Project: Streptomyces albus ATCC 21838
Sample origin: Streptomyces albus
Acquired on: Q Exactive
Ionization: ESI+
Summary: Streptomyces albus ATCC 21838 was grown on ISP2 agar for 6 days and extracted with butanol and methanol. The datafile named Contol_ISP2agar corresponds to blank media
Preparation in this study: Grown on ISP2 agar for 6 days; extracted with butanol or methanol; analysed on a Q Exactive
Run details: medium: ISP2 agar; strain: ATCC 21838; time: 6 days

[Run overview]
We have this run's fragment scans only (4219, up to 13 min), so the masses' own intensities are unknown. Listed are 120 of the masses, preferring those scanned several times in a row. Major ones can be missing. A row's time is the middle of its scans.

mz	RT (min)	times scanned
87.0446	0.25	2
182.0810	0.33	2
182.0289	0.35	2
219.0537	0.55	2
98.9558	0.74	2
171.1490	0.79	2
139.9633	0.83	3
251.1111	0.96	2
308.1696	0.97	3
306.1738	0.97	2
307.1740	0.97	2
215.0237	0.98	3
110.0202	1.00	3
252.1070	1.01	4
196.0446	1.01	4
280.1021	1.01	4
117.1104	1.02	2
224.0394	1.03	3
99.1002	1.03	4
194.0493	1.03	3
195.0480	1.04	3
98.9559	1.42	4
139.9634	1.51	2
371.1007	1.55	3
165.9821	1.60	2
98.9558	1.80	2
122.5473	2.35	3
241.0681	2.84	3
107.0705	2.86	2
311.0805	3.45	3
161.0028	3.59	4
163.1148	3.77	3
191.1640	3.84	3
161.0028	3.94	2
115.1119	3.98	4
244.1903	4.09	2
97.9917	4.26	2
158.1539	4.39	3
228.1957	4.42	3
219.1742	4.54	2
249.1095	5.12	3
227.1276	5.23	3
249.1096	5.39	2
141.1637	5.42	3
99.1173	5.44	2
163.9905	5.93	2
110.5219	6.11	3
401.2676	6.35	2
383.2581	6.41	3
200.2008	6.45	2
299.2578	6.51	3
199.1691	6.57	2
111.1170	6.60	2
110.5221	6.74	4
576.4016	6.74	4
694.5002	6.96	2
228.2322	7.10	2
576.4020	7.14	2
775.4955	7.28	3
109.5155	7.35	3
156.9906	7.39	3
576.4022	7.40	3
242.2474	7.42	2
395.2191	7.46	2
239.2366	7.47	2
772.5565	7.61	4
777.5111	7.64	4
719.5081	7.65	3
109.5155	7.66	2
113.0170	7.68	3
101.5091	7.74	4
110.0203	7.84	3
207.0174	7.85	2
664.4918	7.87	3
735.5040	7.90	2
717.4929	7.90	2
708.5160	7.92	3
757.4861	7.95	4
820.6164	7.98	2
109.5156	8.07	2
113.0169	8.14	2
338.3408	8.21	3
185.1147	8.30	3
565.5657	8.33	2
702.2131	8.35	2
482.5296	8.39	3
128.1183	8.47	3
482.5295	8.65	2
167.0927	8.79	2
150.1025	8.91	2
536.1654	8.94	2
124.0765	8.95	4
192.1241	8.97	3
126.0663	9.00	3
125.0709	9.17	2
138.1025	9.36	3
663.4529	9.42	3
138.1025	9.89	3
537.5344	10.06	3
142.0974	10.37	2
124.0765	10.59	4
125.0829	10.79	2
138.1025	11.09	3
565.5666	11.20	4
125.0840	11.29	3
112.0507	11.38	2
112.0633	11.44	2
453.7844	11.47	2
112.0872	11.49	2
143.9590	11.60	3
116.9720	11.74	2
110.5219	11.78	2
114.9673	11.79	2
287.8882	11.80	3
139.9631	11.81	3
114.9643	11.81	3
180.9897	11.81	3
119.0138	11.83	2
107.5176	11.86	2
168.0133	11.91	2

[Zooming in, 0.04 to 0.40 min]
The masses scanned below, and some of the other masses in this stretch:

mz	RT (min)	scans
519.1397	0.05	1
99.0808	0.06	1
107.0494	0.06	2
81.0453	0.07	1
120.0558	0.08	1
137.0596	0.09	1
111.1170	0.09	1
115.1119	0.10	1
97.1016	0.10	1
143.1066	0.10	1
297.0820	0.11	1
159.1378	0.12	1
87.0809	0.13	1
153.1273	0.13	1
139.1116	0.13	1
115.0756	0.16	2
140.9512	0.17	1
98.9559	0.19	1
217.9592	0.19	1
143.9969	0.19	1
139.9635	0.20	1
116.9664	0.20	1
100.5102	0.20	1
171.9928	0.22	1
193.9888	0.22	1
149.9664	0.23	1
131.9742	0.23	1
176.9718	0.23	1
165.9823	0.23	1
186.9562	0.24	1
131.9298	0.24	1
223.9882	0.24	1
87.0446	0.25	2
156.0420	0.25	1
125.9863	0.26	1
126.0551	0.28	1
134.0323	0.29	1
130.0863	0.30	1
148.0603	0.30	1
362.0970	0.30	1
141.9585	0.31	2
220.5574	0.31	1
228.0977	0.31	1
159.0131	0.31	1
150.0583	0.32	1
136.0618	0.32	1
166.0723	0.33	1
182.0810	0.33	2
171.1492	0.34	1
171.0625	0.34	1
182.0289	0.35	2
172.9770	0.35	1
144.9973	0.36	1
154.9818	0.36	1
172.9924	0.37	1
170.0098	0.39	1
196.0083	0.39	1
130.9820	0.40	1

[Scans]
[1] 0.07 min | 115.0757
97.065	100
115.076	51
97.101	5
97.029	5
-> Likely formula C6H10O2 ([M+H]+, ion C6H11O2+). Confidence 0.94.
Structure candidates for C6H10O2 [M+H]+, most likely first:
- 3-hexenoic acid, CCC=CCC(=O)O (0.19)
- 5-Hexanolide, CC1CCCC(=O)O1 (0.06)
- Hexane-2,5-dione, CC(=O)CCC(C)=O (0.06)
- 4-Methyl-2-pentenoic acid, CC(C)C=CC(=O)O (0.05)
- Cyclopentanecarboxylic acid, O=C(O)C1CCCC1 (0.04)
- something else (0.60)
Assigned peaks:
- 97.065 = C6H9O+ (loss of H2O)
- 115.076 = C6H11O2+ (precursor)

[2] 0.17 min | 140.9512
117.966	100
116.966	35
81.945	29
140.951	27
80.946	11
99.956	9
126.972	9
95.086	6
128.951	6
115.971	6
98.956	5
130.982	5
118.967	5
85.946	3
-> Likely inorganic or metal-containing ion. Confidence 0.80.

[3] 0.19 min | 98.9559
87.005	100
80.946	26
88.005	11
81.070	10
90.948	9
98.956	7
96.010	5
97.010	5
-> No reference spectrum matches. No formula scored well. Precursor loses H2O to 80.946.

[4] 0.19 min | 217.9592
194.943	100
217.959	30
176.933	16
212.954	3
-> Likely inorganic or metal-containing ion. Confidence 0.80.

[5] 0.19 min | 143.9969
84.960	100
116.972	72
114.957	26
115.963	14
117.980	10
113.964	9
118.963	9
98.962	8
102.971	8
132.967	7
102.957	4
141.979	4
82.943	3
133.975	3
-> Likely inorganic or metal-containing ion. Confidence 0.80.

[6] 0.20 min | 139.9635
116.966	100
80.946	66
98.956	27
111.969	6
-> Likely inorganic or metal-containing ion. Confidence 0.80.

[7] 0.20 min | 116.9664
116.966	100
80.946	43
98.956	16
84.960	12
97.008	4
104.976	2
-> Likely inorganic or metal-containing ion. Confidence 0.80.

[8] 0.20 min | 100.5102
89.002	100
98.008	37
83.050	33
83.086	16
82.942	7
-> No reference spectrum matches. No formula scored well.

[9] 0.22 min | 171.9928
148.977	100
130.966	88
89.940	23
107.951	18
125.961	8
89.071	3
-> Likely inorganic or metal-containing ion. Confidence 0.80.

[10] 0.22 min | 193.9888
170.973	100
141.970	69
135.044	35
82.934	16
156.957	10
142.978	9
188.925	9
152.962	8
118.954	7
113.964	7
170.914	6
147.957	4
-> Likely inorganic or metal-containing ion. Confidence 0.80.

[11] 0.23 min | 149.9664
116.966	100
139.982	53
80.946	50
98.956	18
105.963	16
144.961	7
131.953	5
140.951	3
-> Likely inorganic or metal-containing ion. Confidence 0.80.

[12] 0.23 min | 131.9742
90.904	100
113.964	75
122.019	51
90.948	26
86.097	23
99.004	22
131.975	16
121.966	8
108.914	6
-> Likely inorganic or metal-containing ion. Confidence 0.80.

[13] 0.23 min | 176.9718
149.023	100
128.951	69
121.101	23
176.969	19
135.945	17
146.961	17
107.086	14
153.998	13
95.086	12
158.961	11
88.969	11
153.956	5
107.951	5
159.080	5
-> Likely inorganic or metal-containing ion. Confidence 0.80.

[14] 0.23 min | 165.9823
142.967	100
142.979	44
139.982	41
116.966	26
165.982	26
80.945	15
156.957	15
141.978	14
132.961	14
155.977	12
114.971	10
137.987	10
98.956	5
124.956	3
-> Likely inorganic or metal-containing ion. Confidence 0.80.

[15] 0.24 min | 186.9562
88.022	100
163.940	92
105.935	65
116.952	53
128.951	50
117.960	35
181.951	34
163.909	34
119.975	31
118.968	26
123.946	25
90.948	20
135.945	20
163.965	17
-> Likely inorganic or metal-containing ion. Confidence 0.65.

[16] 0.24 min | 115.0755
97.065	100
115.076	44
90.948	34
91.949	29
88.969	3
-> Likely formula C6H10O2 ([M+H]+, ion C6H11O2+). Confidence 0.95.
Structure candidates for C6H10O2 [M+H]+, most likely first:
- 2-Hexenoic acid, CCCC=CC(=O)O (0.13)
- Hexane-2,5-dione, CC(=O)CCC(C)=O (0.07)
- 4-Methyl-2-pentenoic acid, CC(C)C=CC(=O)O (0.04)
- 5-Hexanolide, CC1CCCC(=O)O1 (0.04)
- Cyclopentanecarboxylic acid, O=C(O)C1CCCC1 (0.03)
- something else (0.69)
Assigned peaks:
- 97.065 = C6H9O+ (loss of H2O)
- 115.076 = C6H11O2+ (precursor)

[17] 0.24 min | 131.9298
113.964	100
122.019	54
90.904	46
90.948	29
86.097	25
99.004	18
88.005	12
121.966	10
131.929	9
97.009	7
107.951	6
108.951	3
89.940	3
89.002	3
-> Probably not a sample metabolite as such: iron adduct ion, FeC2H3NCl+. Confidence 0.97.

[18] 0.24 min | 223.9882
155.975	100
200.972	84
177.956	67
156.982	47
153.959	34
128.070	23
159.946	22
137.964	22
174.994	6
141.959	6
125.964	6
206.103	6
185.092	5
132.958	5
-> Likely inorganic or metal-containing ion. Confidence 0.80.

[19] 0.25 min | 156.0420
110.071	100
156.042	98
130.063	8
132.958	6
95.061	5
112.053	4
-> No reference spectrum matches. No formula scored well.

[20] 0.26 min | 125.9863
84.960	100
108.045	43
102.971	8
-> Probably not a sample metabolite as such: calcium adduct ion, CaC3H4NO2+. Confidence 0.65.

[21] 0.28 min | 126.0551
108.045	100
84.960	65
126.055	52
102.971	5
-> Likely formula C6H7NO2 ([M+H]+, ion C6H8NO2+). Confidence 0.94. Class: Phenols.
Structure candidates for C6H7NO2 [M+H]+, most likely first:
- 4-aminobenzene-1,3-diol, Nc1ccc(O)cc1O (0.15)
- 4-Aminocatechol, Nc1ccc(O)c(O)c1 (0.12)
- 3-aminobenzene-1,2-diol, Nc1cccc(O)c1O (0.07)
- 2-aminobenzene-1,3-diol, Nc1c(O)cccc1O (0.05)
- aminohydroquinone, Nc1cc(O)ccc1O (0.04)
- something else (0.57)
Assigned peaks:
- 108.045 = C6H6NO+ (loss of H2O)
- 126.055 = C6H8NO2+ (precursor)

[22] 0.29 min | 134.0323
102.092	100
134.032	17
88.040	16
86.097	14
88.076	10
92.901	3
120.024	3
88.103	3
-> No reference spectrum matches. No formula scored well. Fragments with one fitting formula: 88.040 C3H6NO2+.

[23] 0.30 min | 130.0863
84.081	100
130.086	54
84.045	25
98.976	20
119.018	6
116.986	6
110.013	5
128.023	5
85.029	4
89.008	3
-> Likely formula C6H11NO2 ([M+H]+, ion C6H12NO2+). Confidence 0.83.
Structure candidates for C6H11NO2 [M+H]+, most likely first:
- cycloleucine, NC1(C(=O)O)CCCC1 (0.23)
- something else (0.77)
Assigned peaks:
- 84.045 = C4H6NO+ (loss of C2H6O)
- 84.081 = C5H10N+ (loss of CH2O2)
- 85.029 = C4H5O2+ (loss of C2H7N)
- 130.086 = C6H12NO2+ (precursor)

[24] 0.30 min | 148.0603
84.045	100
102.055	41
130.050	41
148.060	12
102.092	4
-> Best structure, with high confidence: glutamic acid, NC(CCC(=O)O)C(=O)O (C5H9NO4, [M+H]+). Confidence 0.93. Class: Carboxylic acids and derivatives.
Structure candidates for C5H9NO4 [M+H]+, most likely first:
- glutamic acid, NC(CCC(=O)O)C(=O)O (0.93)
- something else (0.07)
Assigned peaks:
- 84.045 = C4H6NO+ (loss of CH2O2 + H2O)
- 102.055 = C4H8NO2+ (loss of CH2O2)
- 130.050 = C5H8NO3+ (loss of H2O)
- 148.060 = C5H10NO4+ (precursor)

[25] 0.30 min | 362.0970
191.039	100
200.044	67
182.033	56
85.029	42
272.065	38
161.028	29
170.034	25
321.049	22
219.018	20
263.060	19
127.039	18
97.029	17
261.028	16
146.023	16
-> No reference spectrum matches. No formula scored well. Precursor loses C6H10O5 to 200.044, C6H12O6 to 182.033. Fragments with one fitting formula: 127.039 C6H7O3+, 97.029 C5H5O2+, 85.029 C4H5O2+.

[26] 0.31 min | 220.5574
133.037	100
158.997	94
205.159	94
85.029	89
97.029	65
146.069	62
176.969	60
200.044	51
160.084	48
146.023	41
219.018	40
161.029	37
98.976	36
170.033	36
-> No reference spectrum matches. No formula scored well.

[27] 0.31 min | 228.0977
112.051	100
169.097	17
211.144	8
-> Likely formula C9H13N3O4 ([M+H]+, ion C9H14N3O4+). Confidence 0.98.
Structure candidates for C9H13N3O4 [M+H]+, most likely first:
- Deoxycytidine, N=c1ccn(C2CC(O)C(CO)O2)c(O)n1 (0.44)
- O=c1nccc(NC2CC(O)C(CO)O2)[nH]1 (0.05)
- something else (0.51)
Assigned peaks:
- 112.051 = C4H6N3O+
- 169.097 = C8H13N2O2+ (loss of CHNO2)

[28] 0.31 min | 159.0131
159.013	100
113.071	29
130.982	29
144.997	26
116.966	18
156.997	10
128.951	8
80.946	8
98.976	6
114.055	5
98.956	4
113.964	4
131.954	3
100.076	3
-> Likely inorganic or metal-containing ion. Confidence 0.80.

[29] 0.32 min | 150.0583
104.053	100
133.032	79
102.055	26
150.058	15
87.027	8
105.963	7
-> Best structure, with high confidence: Methionine, CSCCC(N)C(=O)O (C5H11NO2S, [M+H]+). Confidence 0.91. Class: Carboxylic acids and derivatives.
Structure candidates for C5H11NO2S [M+H]+, most likely first:
- Methionine, CSCCC(N)C(=O)O (0.91)
- something else (0.09)
Assigned peaks:
- 87.027 = C4H7S+ (loss of CH5NO2)
- 102.055 = C4H8NO2+ (loss of CH4S)
- 104.053 = C4H10NS+ (loss of CH2O2)
- 133.032 = C5H9O2S+ (loss of NH3)
- 150.058 = C5H12NO2S+ (precursor)

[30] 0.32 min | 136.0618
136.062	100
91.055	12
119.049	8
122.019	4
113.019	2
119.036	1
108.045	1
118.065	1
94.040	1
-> The ion is C5H6N5+.

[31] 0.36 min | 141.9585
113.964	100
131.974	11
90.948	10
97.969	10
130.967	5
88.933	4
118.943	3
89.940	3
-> Likely inorganic or metal-containing ion. Confidence 0.80.

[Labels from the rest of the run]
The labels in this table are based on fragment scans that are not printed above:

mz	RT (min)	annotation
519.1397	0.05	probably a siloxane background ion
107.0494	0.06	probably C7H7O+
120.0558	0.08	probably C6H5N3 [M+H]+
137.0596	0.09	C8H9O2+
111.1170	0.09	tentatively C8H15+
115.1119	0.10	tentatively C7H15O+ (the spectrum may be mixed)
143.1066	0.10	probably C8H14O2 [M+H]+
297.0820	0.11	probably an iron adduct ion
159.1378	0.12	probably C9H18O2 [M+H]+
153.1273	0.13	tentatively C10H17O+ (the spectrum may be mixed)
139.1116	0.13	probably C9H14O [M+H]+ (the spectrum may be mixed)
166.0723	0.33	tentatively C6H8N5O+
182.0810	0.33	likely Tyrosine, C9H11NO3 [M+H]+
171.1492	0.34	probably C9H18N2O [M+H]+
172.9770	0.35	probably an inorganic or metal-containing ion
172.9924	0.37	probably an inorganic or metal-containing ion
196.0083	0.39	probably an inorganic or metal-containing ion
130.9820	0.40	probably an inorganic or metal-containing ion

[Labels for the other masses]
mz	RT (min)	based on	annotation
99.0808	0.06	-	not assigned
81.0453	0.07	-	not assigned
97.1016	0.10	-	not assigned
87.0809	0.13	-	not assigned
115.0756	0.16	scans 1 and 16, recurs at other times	probably C6H10O2 [M+H]+ (perhaps background, or a peak's tail)
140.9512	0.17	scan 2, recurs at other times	probably an inorganic or metal-containing ion (perhaps background, or a peak's tail)
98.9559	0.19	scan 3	not assigned
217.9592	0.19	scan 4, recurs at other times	probably an inorganic or metal-containing ion (perhaps background, or a peak's tail)
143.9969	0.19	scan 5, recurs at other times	probably an inorganic or metal-containing ion (perhaps background, or a peak's tail)
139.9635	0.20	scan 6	probably an inorganic or metal-containing ion
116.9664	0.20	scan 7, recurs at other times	probably an inorganic or metal-containing ion (perhaps background, or a peak's tail)
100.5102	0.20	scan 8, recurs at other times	not assigned (perhaps background, or a peak's tail)
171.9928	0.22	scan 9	probably an inorganic or metal-containing ion
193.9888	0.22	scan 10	probably an inorganic or metal-containing ion
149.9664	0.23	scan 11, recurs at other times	probably an inorganic or metal-containing ion (perhaps background, or a peak's tail)
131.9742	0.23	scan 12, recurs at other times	probably an inorganic or metal-containing ion (perhaps background, or a peak's tail)
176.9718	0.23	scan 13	probably an inorganic or metal-containing ion
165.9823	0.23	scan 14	probably an inorganic or metal-containing ion
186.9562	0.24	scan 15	probably an inorganic or metal-containing ion
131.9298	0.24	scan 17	probably an iron adduct ion
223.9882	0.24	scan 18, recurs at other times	probably an inorganic or metal-containing ion (perhaps background, or a peak's tail)
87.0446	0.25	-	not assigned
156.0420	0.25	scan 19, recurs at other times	not assigned (perhaps background, or a peak's tail)
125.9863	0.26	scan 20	probably a calcium adduct ion
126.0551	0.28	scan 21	probably C6H7NO2 [M+H]+
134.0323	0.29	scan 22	not assigned
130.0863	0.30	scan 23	probably C6H11NO2 [M+H]+
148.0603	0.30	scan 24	glutamic acid, C5H9NO4 [M+H]+
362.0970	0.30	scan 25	not assigned
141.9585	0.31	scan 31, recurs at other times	probably an inorganic or metal-containing ion (perhaps background, or a peak's tail)
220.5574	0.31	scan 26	not assigned
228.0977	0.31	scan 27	probably C9H13N3O4 [M+H]+
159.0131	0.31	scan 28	probably an inorganic or metal-containing ion
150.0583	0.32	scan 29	Methionine, C5H11NO2S [M+H]+
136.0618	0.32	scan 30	probably C5H6N5+
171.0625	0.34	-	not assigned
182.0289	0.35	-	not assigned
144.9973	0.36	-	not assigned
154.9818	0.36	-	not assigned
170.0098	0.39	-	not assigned